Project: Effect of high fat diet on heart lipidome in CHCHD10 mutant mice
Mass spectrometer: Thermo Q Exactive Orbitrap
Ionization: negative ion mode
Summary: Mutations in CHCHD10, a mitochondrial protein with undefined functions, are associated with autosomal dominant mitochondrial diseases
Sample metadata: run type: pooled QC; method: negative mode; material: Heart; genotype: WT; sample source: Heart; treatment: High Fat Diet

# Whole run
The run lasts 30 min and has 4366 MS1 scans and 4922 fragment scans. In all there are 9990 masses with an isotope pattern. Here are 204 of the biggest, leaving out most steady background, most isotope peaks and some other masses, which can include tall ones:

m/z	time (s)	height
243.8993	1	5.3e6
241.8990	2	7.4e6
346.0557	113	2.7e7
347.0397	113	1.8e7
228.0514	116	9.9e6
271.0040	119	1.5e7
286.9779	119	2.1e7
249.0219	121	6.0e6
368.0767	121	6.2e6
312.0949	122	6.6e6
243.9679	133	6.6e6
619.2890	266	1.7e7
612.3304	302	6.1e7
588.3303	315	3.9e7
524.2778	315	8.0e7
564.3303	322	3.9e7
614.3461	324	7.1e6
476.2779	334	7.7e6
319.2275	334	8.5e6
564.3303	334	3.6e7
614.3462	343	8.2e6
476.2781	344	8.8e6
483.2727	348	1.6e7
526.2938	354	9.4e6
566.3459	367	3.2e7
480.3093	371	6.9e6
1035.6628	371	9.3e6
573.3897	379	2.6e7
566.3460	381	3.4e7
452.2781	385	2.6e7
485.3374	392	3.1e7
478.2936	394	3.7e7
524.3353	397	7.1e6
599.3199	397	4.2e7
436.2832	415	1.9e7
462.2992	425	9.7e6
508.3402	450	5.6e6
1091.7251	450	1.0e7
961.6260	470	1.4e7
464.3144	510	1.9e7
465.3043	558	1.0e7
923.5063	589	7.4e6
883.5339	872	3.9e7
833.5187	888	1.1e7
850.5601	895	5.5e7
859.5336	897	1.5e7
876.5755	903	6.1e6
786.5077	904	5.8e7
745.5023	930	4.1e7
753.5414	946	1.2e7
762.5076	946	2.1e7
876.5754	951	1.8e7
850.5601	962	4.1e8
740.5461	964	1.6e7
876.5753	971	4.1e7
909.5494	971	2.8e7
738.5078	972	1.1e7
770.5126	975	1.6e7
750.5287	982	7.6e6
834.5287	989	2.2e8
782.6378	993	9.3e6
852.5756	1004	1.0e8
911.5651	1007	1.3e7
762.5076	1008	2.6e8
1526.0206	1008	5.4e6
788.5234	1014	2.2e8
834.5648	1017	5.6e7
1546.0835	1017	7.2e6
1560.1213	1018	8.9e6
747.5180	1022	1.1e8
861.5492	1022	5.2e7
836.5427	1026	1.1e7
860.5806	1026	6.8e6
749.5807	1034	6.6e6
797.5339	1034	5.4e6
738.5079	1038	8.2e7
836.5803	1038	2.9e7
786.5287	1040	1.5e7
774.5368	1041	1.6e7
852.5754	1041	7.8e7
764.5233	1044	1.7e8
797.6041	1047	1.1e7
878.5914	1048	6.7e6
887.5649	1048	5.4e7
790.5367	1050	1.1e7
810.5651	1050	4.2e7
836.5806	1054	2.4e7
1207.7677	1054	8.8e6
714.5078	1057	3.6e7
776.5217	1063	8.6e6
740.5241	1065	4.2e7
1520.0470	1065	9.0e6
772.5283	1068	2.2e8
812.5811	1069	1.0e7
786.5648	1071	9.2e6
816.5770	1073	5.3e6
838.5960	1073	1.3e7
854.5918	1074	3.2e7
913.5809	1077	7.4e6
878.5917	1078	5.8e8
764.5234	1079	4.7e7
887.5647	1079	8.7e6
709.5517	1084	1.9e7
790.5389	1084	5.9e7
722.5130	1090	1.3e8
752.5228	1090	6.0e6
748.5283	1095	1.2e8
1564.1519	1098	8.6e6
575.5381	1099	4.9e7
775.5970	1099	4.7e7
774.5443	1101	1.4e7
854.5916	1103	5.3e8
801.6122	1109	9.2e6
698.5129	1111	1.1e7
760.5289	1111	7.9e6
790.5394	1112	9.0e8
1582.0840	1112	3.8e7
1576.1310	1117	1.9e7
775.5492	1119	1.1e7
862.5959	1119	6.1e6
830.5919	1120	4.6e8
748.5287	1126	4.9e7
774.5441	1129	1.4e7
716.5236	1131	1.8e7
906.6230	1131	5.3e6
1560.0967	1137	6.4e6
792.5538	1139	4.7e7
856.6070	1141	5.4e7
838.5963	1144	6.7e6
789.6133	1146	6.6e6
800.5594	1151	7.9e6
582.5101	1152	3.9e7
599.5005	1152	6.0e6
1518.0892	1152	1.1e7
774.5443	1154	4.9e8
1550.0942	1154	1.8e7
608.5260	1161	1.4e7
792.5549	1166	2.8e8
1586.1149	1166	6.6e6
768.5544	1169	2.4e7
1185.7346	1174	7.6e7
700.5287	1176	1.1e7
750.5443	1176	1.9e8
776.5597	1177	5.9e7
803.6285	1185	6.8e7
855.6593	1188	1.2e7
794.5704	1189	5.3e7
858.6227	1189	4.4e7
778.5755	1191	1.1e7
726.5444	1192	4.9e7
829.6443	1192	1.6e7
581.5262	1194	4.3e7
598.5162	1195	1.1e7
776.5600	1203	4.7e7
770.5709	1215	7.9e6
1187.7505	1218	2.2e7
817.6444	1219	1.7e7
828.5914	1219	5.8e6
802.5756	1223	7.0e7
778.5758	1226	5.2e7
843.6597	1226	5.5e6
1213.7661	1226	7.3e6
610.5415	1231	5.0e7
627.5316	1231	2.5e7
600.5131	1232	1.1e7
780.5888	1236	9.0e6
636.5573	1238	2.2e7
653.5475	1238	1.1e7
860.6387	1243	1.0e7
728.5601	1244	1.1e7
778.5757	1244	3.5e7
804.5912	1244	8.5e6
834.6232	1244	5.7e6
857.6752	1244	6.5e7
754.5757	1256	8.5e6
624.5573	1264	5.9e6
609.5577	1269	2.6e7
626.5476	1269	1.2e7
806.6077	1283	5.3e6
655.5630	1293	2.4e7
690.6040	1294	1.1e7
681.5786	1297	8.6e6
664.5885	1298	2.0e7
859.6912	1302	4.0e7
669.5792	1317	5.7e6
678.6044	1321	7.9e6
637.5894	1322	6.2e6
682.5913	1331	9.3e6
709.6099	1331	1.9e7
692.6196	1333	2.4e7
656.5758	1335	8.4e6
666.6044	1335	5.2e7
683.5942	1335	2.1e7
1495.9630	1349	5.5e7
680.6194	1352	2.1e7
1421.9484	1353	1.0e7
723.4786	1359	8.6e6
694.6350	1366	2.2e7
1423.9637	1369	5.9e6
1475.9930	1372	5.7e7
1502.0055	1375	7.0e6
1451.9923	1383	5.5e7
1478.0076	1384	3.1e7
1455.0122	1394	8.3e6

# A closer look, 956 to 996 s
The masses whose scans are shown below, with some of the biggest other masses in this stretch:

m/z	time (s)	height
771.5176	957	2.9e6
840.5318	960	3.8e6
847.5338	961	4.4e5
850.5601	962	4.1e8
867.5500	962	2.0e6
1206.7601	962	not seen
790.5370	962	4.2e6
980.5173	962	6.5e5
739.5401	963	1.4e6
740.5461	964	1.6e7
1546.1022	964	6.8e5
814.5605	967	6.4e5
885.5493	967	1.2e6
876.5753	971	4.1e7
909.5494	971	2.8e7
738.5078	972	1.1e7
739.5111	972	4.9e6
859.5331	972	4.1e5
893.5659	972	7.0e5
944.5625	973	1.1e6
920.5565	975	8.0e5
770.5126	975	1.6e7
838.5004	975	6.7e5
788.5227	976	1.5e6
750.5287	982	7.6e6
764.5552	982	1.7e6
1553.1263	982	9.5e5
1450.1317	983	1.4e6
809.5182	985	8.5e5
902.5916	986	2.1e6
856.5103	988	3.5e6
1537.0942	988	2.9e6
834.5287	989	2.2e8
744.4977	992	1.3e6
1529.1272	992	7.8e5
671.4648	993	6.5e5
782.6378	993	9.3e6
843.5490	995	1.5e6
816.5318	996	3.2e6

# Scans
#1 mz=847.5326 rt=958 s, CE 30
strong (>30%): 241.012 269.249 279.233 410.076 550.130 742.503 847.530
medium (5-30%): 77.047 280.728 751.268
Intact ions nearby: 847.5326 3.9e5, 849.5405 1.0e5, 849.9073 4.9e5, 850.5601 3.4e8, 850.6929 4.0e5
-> phosphatidylinositol; PI 17:0_18:2; C44H81O13P; [M-H]-.
Peak formulas, by exact mass: m/z 847.530 precursor; m/z 742.503 C44H70O9-•; m/z 410.076 C18H19O9P-•; m/z 279.233 C18H31O2-; m/z 269.249 C17H33O2-; m/z 241.012 C6H10O8P-

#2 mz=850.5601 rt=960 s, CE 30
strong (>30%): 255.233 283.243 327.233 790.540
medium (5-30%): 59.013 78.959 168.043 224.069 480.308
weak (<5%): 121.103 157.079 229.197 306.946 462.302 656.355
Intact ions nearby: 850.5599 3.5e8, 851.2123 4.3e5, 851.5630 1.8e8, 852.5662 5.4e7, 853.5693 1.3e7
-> phosphatidylcholine; PC 16:0_22:6; C46H80NO8P; [M+HCOO]-. Double-bond positions are not determined.
Peak formulas, by exact mass: m/z 790.540 C45H77NO8P- loss of C2H4O2; m/z 480.308 C23H47NO7P-; m/z 327.233 C22H31O2-; m/z 283.243 C21H31-; m/z 255.233 C16H31O2-; m/z 224.069 C7H15NO5P-; m/z 168.043 C4H11NO4P-; m/z 78.959 O3P-; m/z 59.013 C2H3O2-

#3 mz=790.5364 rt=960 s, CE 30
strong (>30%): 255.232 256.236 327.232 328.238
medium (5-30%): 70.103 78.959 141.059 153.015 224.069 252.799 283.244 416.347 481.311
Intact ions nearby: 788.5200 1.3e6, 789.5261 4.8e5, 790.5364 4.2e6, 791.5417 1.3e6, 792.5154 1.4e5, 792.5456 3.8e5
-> Appears at about the same time as scan 2, whose fragments include this mass, so it may be a piece broken off in the ion source. Without that clue: Best ion formula, uncertain: C45H77NO8P-. This ion alone may not settle the call. (p = 0.72).
Peak formulas, by exact mass: m/z 327.232 C22H31O2-; m/z 283.244 C21H31-; m/z 255.232 C16H31O2-; m/z 224.069 C7H15NO5P-; m/z 78.959 O3P-

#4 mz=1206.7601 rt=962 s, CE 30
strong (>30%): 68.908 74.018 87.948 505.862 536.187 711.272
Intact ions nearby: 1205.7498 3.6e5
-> Best ion formula, uncertain: C61H109N2O21-. The selected precursor is its M+1 isotope peak.

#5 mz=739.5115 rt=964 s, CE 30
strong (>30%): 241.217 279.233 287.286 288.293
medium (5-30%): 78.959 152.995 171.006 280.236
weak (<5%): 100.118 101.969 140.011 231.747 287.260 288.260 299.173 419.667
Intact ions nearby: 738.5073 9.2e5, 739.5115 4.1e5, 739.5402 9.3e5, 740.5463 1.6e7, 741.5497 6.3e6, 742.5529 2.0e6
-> [M-H]- of PE 36:4, C41H74NO8P. The selected precursor is its M+1 isotope peak. (p = 0.91) The spectrum may be mixed.

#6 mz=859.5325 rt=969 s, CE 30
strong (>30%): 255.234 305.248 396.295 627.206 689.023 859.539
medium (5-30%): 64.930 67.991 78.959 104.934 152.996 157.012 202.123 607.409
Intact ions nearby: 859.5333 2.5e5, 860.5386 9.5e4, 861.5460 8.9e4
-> Ion formula C45H80O13P-; adduct and structure open. (p = 0.98). Likely class: Glycerophospholipids. A better scan would help confirm this.
Peak formulas, by exact mass: m/z 859.539 precursor; m/z 305.248 C20H33O2-; m/z 255.234 C16H31O2-; m/z 152.996 C3H6O5P-; m/z 78.959 O3P-; m/z 67.991 C3O2-•

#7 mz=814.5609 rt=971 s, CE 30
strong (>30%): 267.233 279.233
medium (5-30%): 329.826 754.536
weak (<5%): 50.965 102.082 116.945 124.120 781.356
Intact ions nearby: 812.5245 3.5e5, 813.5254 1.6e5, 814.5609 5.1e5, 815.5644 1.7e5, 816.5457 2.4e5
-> PC 17:1_18:2, C43H80NO8P, [M+HCOO]-; phosphatidylcholine by its class-specific fragments.
Peak formulas, by exact mass: m/z 279.233 C18H31O2-; m/z 267.233 C17H31O2-

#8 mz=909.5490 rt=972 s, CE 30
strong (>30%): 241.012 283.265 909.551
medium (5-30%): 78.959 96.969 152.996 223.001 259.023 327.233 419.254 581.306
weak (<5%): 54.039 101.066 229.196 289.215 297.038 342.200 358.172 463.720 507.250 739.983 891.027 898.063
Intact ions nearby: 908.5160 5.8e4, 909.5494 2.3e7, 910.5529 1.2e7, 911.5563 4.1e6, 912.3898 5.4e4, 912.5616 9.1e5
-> Fragments are those of a phosphatidylinositol. Mass fits PI 18:0_22:6, C49H83O13P, as [M-H]-.
Peak formulas, by exact mass: m/z 909.551 precursor; m/z 327.233 C22H31O2-; m/z 259.023 C6H12O9P-; m/z 241.012 C6H10O8P-; m/z 223.001 C6H8O7P-; m/z 152.996 C3H6O5P-; m/z 96.969 H2O4P-; m/z 78.959 O3P-

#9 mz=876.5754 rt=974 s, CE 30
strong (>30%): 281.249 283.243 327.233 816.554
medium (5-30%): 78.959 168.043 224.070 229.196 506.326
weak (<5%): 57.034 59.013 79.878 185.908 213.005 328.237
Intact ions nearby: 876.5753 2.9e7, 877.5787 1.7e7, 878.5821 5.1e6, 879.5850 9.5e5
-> Lipid: PC 18:1_22:6 (C48H82NO8P, [M+HCOO]-).
Peak formulas, by exact mass: m/z 816.554 C47H79NO8P- loss of C2H4O2; m/z 506.326 C25H49NO7P-; m/z 327.233 C22H31O2-; m/z 283.243 C21H31-; m/z 281.249 C18H33O2-; m/z 229.196 C17H25-; m/z 224.070 C7H15NO5P-; m/z 168.043 C4H11NO4P-; m/z 78.959 O3P-

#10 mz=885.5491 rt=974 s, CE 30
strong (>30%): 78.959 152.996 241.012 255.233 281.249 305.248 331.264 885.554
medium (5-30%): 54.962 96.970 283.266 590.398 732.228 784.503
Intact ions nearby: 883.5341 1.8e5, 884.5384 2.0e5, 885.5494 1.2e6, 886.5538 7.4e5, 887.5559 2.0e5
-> Fragments are those of a phosphatidylinositol. Mass fits PI 38:4, C47H83O13P, as [M-H]-. Only the total of carbons and double bonds is known.
Peak formulas, by exact mass: m/z 885.554 precursor; m/z 784.503 C46H73O8P-•; m/z 331.264 C22H35O2-; m/z 305.248 C20H33O2-; m/z 281.249 C18H33O2-; m/z 255.233 C16H31O2-; m/z 241.012 C6H10O8P-; m/z 152.996 C3H6O5P-; m/z 96.970 H2O4P-; m/z 78.959 O3P-

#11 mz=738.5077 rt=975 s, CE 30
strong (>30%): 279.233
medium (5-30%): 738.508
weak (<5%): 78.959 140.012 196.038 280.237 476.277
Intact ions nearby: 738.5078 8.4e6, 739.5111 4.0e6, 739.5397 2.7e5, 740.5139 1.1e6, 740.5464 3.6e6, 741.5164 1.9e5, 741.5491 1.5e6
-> Lipid: PE 18:2_18:2 (C41H74NO8P, [M-H]-). Double-bond positions are not determined.
Peak formulas, by exact mass: m/z 738.508 precursor; m/z 279.233 C18H31O2-

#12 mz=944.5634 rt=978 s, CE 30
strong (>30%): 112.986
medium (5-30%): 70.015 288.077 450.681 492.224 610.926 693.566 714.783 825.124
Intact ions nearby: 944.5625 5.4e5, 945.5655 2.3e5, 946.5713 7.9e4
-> Elutes with scan 9, and together they fit one molecule, C48H82NO8P, as [M+HCOO]- there and [M+HCOO+HCOONa]- here. That would make the ion C50H84NNaO12P-.
Peak formulas, by exact mass: m/z 492.224 C25H34NO9-; m/z 288.077 C13H16NNaO3P-; m/z 112.986 C2H2NaO4-

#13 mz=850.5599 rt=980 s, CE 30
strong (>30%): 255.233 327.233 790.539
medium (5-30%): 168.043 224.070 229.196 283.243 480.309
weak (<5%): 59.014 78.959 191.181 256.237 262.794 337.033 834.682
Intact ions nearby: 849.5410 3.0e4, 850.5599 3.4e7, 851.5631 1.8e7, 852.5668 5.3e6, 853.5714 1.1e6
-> Level 3: PC 16:0_22:6 | C46H80NO8P | [M+HCOO]-.
Peak formulas, by exact mass: m/z 790.539 C45H77NO8P- loss of C2H4O2; m/z 480.309 C23H47NO7P-; m/z 327.233 C22H31O2-; m/z 283.243 C21H31-; m/z 255.233 C16H31O2-; m/z 229.196 C17H25-; m/z 224.070 C7H15NO5P-; m/z 168.043 C4H11NO4P-

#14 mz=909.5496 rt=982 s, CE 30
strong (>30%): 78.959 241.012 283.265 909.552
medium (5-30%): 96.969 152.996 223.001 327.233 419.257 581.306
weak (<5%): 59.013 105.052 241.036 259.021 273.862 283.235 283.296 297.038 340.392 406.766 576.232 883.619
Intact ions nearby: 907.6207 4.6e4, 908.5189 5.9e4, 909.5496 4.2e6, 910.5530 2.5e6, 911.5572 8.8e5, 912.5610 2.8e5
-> Fragments are those of a phosphatidylinositol. Mass fits PI 18:0_22:6, C49H83O13P, as [M-H]-.
Peak formulas, by exact mass: m/z 909.552 precursor; m/z 419.257 C21H40O6P-; m/z 327.233 C22H31O2-; m/z 241.036 C10H9O7-; m/z 241.012 C6H10O8P-; m/z 223.001 C6H8O7P-; m/z 152.996 C3H6O5P-; m/z 96.969 H2O4P-; m/z 78.959 O3P-

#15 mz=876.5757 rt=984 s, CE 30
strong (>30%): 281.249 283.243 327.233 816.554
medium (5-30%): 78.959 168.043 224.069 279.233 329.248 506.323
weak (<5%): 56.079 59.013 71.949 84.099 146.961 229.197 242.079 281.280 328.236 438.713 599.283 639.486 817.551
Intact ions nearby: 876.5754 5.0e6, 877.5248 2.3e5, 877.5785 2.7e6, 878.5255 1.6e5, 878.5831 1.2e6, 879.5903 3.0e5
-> Lipid: PC 18:1_22:6 (C48H82NO8P, [M+HCOO]-).
Peak formulas, by exact mass: m/z 816.554 C47H79NO8P- loss of C2H4O2; m/z 329.248 C22H33O2-; m/z 327.233 C22H31O2-; m/z 283.243 C21H31-; m/z 281.249 C18H33O2-; m/z 279.233 C18H31O2-; m/z 224.069 C7H15NO5P-; m/z 168.043 C4H11NO4P-; m/z 78.959 O3P-

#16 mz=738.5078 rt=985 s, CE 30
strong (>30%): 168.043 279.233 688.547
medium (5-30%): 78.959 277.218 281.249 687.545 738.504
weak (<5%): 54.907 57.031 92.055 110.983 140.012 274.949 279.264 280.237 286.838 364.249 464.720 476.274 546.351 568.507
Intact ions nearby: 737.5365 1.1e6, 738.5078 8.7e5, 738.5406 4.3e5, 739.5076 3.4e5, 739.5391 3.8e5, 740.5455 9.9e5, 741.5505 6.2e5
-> Level 3: PE 18:2_18:2 | C41H74NO8P | [M-H]-.
Peak formulas, by exact mass: m/z 738.504 precursor; m/z 281.249 C18H33O2-; m/z 279.233 C18H31O2-; m/z 277.218 C18H29O2-; m/z 168.043 C4H11NO4P-; m/z 78.959 O3P-

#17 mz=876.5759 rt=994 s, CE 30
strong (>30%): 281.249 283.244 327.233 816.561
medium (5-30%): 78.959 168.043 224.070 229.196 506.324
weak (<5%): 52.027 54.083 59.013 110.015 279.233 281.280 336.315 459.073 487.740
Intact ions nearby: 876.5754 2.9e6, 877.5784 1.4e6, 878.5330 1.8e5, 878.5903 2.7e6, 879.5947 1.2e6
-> Ion formula C49H83NO10P-; adduct and structure open. (p = 1.00). Likely class: Glycerophospholipids.
Peak formulas, by exact mass: m/z 506.324 C25H49NO7P-; m/z 327.233 C22H31O2-; m/z 283.244 C21H31-; m/z 281.249 C18H33O2-; m/z 229.196 C17H25-; m/z 224.070 C7H15NO5P-; m/z 168.043 C4H11NO4P-; m/z 78.959 O3P-

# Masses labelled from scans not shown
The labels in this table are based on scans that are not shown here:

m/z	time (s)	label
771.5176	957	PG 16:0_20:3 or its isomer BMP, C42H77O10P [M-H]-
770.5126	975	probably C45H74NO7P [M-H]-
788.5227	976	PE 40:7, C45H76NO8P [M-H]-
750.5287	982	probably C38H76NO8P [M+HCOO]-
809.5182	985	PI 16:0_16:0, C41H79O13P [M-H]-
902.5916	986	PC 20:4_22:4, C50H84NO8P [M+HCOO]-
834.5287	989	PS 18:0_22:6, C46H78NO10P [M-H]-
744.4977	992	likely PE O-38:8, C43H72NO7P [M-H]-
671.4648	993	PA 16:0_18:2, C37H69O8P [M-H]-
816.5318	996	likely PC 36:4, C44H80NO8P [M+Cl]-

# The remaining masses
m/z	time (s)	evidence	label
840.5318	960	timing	probably [M+Cl]- of the molecule that gives 850.5601 (PC 16:0_22:6)
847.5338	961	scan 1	PI 17:0_18:2, C44H81O13P [M-H]-
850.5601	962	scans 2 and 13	PC 16:0_22:6, C46H80NO8P [M+HCOO]-
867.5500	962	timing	probably [M+NO3]- of the molecule that gives 850.5601 (PC 16:0_22:6)
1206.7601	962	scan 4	perhaps an isotope peak of C61H109N2O21- (not in the survey scan, so doubtful)
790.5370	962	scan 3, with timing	C45H77NO8P-, probably an in-source fragment of the molecule that gives 850.5601 (PC 16:0_22:6)
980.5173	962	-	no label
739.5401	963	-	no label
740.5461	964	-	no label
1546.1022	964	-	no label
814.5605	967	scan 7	PC 17:1_18:2, C43H80NO8P [M+HCOO]-
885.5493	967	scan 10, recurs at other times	PI 38:4, C47H83O13P [M-H]- (perhaps background, or a peak's tail)
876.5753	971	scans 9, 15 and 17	PC 18:1_22:6, C48H82NO8P [M+HCOO]-
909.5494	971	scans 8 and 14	PI 18:0_22:6, C49H83O13P [M-H]-
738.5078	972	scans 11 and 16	PE 18:2_18:2, C41H74NO8P [M-H]-
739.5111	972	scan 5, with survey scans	probably an isotope peak of 738.5078
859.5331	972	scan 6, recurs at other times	probably C45H80O13P- (perhaps background, or a peak's tail)
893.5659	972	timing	probably [M+NO3]- of the molecule that gives 876.5753 (PC 18:1_22:6)
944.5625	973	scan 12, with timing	probably [M+HCOO+HCOONa]- of the molecule that gives 876.5753 (PC 18:1_22:6)
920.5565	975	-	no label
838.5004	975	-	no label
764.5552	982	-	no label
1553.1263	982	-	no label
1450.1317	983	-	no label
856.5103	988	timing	probably [M+Na-2H]- of the molecule that gives 834.5287 (PS 18:0_22:6)
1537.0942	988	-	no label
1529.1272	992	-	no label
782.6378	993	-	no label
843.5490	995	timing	probably [M+NO3]- of the molecule that gives 816.5318 (likely PC 36:4)

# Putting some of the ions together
- At 962 s, 4 masses probably come from one molecule, PC 16:0_22:6 (C46H80NO8P): 850.5601 [M+HCOO]-, 840.5318 [M+Cl]-, 867.5500 [M+NO3]- and 790.5370 fragment.
- At 971 s, 3 masses probably come from one molecule, PC 18:1_22:6 (C48H82NO8P): 876.5753 [M+HCOO]-, 893.5659 [M+NO3]- and 944.5625 [M+HCOO+HCOONa]-.
- At 989 s, 2 masses probably come from one molecule, PS 18:0_22:6 (C46H78NO10P): 834.5287 [M-H]- and 856.5103 [M+Na-2H]-.
- At 996 s, 2 masses probably come from one molecule, likely PC 36:4 (C44H80NO8P): 816.5318 [M+Cl]- and 843.5490 [M+NO3]-.